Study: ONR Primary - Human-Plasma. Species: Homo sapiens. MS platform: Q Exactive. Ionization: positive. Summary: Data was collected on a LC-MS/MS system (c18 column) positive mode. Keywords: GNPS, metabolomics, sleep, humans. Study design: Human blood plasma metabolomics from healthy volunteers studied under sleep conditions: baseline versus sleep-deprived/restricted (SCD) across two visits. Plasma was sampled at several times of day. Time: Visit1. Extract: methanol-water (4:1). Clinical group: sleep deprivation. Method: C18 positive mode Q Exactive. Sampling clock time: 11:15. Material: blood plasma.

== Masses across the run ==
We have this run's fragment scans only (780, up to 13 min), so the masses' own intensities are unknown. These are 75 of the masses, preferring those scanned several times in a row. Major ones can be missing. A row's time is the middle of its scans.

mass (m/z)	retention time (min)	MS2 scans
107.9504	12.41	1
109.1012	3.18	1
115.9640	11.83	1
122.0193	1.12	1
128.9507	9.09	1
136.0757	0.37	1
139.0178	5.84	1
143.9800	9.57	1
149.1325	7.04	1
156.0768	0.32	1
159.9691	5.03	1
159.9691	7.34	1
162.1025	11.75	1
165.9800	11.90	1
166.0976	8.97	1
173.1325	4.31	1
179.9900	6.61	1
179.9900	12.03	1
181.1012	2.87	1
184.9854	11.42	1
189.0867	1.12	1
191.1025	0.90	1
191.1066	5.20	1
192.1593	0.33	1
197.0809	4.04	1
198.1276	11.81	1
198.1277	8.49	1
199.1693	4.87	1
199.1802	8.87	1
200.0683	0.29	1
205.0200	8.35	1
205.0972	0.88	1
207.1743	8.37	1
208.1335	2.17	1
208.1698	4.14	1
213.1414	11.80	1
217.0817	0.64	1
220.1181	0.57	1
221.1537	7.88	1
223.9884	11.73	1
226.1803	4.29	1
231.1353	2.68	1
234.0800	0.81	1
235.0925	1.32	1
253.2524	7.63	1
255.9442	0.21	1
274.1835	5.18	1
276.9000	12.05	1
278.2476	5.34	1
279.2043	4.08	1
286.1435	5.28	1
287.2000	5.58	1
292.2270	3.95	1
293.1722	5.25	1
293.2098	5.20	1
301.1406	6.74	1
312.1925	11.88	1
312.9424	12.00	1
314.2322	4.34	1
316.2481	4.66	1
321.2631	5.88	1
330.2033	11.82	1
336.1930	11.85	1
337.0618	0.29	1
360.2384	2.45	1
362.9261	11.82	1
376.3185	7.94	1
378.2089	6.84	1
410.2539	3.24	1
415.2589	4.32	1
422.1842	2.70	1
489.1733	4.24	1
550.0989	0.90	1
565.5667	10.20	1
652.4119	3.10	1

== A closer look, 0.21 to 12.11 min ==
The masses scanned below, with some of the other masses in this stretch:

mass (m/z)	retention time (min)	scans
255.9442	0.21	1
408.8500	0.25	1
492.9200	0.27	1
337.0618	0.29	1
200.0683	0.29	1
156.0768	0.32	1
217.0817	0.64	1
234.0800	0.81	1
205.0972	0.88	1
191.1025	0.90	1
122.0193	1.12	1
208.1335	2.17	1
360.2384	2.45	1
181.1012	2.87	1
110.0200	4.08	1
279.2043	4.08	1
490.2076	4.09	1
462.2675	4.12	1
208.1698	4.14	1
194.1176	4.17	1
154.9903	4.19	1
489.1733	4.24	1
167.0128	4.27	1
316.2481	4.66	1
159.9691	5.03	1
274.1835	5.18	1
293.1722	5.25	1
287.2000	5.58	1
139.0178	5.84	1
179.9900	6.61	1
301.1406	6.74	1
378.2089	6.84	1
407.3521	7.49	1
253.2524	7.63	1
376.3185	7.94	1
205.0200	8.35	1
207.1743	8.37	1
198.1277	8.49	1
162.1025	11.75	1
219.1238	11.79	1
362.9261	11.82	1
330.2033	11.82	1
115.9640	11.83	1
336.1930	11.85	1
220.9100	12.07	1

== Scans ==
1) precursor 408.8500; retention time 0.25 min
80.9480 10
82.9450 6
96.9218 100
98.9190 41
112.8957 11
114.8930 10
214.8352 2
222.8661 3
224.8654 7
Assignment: Reads as inorganic or metal-containing ion.

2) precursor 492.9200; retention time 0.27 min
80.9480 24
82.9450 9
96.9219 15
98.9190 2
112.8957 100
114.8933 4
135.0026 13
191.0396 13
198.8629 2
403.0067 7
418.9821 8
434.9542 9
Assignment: Reads as inorganic or metal-containing ion.

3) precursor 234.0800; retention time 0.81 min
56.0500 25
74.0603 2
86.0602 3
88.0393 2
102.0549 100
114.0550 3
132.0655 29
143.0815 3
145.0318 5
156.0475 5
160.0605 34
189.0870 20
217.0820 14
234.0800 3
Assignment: Tentative formulas, best first: C9H16NO4S+, score 0.67. If right, neutral C9H15NO4S, [M+H]+. If C9H16NO4S+: fragments: 160.0605 C6H10NO4+, 156.0475 C7H10NOS+, 145.0318 C6H9O2S+, 132.0655 C5H10NO3+, 102.0549 C4H8NO2+, 56.0500 C3H6N+.

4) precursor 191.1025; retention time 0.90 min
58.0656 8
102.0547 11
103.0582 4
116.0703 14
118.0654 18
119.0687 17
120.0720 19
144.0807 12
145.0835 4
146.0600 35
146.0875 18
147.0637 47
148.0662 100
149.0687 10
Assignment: Best ion formula, uncertain: C7H15N2O4+. The call may need more than this one scan. Much of the strong signal is not assigned to this ion.

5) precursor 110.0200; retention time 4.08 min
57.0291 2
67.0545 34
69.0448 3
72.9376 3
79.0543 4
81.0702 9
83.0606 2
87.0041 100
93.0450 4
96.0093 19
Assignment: Unassigned.

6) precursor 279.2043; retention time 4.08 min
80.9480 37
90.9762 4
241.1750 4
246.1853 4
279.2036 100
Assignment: Best ion formula, uncertain: C14H28N2NaO2+. Another ion of the same compound would help confirm this.

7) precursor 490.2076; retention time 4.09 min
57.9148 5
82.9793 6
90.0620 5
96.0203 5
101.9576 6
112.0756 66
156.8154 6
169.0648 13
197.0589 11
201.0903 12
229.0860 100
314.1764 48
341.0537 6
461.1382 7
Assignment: Ion C25H32NO9+, likely [M+H]+ of C25H31NO9; structure open.
Ranked candidates for C25H31NO9 [M+H]+: COc1cc(C=CC=CC=CC(=O)N2CCCCC2)ccc1OC1OC(C(=O)O)C(O)C(O)C1O (in silico): 15%; something else: 85%
Peak formulas, by exact mass: 112.0756 C6H10NO+; 169.0648 C12H9O+; 197.0589 C13H9O2+; 201.0903 C13H13O2+; 229.0860 C14H13O3+

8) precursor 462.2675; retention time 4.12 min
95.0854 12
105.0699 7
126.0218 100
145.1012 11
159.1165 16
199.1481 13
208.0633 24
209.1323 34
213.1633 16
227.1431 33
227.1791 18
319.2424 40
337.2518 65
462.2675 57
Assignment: Best ion formula, uncertain: C26H40NO4S+.
Peak formulas, by exact mass: 95.0854 C7H11+; 105.0699 C8H9+; 126.0218 C2H8NO3S+; 145.1012 C11H13+; 159.1165 C12H15+; 199.1481 C15H19+; 208.0633 C7H14NO4S+; 209.1323 C16H17+; 213.1633 C16H21+; 227.1431 C16H19O+; 227.1791 C17H23+; 319.2424 C24H31+; 337.2518 C24H33O+; 462.2675 precursor

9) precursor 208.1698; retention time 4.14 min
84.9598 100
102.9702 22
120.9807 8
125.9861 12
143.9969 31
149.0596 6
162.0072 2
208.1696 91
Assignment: Best ion formula, uncertain: C13H22NO+. A better scan would help confirm this. Much of the strong signal is not assigned to this ion.

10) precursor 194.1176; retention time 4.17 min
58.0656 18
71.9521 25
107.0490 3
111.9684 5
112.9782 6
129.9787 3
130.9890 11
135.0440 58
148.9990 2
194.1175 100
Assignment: Ion C11H16NO2+, likely [M]+ of C11H16NO2; structure open.
Ranked candidates for C11H16NO2 [M]+: (4-carboxyphenyl)methyl-trimethylazanium, C[N+](C)(C)Cc1ccc(C(=O)O)cc1: 48%; (3-carboxyphenyl)methyl-trimethylazanium, C[N+](C)(C)Cc1cccc(C(=O)O)c1: 3%; something else: 49%
Peak formulas, by exact mass: 58.0656 C3H8N+; 107.0490 C7H7O+ loss of C4H9NO; 135.0440 C8H7O2+ loss of C3H9N; 194.1175 precursor

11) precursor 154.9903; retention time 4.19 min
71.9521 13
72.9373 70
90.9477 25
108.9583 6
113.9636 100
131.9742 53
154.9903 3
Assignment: Reads as inorganic or metal-containing ion.

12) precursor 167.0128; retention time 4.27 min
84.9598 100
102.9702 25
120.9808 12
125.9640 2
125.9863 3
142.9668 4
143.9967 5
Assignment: Reads as inorganic or metal-containing ion.

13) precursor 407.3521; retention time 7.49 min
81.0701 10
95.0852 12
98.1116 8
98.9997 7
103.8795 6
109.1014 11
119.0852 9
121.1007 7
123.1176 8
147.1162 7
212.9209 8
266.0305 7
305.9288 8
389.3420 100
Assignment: Ion C26H47O3+, likely [M+H]+ of C26H46O3; structure open.
Ranked candidates for C26H46O3 [M+H]+: 15-(3,4-dimethyl-5-pentylfuran-2-yl)-pentadecanoic acid, CCCCCc1oc(CCCCCCCCCCCCCCC(=O)O)c(C)c1C: 37%; 15-(5-hexyl-4-methylfuran-2-yl)pentadecanoic acid, CCCCCCc1oc(CCCCCCCCCCCCCCC(=O)O)cc1C: 6%; 5,5-dimethyl-2-octadecanoylcyclohexane-1,3-dione, CCCCCCCCCCCCCCCCCC(=O)C1C(=O)CC(C)(C)CC1=O: 5%; 15-(5-heptylfuran-2-yl)pentadecanoic acid, CCCCCCCc1ccc(CCCCCCCCCCCCCCC(=O)O)o1: 4%; something else: 48%
Peak formulas, by exact mass: 81.0701 C6H9+; 95.0852 C7H11+; 109.1014 C8H13+; 119.0852 C9H11+; 121.1007 C9H13+; 123.1176 C9H15+; 147.1162 C11H15+; 389.3420 C26H45O2+ loss of H2O

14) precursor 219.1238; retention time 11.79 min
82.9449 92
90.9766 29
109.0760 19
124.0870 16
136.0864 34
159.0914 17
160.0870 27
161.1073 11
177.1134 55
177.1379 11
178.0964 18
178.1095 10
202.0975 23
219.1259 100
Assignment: Precursor loses NH3 to 202.0975, C2H2O to 177.1134. Small ions: 161.1073 C10H13N2+, 160.0870 C9H10N3+, 159.0914 C10H11N2+, 136.0864 C7H10N3+, 124.0870 C6H10N3+, 109.0760 C6H9N2+. Often a marker: 159.0914 (tryptophan immonium); isomers are possible.

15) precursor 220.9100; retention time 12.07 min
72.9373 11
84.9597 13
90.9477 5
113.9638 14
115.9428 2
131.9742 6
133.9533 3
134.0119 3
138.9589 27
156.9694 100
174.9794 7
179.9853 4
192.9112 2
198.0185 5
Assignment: Reads as inorganic or metal-containing ion.

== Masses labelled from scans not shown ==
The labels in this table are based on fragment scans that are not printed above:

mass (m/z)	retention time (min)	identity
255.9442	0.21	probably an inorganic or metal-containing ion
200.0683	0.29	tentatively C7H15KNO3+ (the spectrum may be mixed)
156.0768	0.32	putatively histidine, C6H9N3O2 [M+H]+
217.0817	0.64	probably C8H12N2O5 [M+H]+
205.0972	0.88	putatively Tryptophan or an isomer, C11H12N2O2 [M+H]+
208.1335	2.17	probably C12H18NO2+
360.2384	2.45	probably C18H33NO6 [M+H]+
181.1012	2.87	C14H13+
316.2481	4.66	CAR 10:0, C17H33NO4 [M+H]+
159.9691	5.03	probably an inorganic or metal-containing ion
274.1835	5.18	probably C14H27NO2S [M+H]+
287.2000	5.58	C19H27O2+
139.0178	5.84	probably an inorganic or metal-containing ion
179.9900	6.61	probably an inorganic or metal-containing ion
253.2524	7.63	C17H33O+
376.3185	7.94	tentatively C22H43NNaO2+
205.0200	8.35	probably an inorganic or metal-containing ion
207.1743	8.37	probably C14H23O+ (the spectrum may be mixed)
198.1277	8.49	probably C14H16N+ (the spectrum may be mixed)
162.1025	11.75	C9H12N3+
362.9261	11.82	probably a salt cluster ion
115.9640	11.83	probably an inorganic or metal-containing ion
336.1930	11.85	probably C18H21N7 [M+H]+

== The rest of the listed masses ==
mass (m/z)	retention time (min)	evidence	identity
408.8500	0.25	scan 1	probably an inorganic or metal-containing ion
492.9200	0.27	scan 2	probably an inorganic or metal-containing ion
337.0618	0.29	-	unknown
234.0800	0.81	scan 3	unknown
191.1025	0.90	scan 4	tentatively C7H15N2O4+ (the spectrum may be mixed)
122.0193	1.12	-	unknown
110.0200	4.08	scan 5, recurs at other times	unknown (perhaps background, or a peak's tail)
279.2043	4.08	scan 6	tentatively C14H28N2NaO2+
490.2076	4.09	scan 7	probably C25H31NO9 [M+H]+
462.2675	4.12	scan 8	tentatively C26H40NO4S+
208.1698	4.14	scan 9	tentatively C13H22NO+ (the spectrum may be mixed)
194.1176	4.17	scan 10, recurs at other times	probably C11H16NO2 [M]+ (perhaps background, or a peak's tail)
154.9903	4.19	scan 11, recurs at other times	probably an inorganic or metal-containing ion (perhaps background, or a peak's tail)
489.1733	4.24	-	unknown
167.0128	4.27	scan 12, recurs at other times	probably an inorganic or metal-containing ion (perhaps background, or a peak's tail)
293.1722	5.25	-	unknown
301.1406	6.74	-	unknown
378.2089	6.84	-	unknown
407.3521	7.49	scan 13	probably C26H46O3 [M+H]+
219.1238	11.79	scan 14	unknown
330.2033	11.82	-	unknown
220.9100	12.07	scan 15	probably an inorganic or metal-containing ion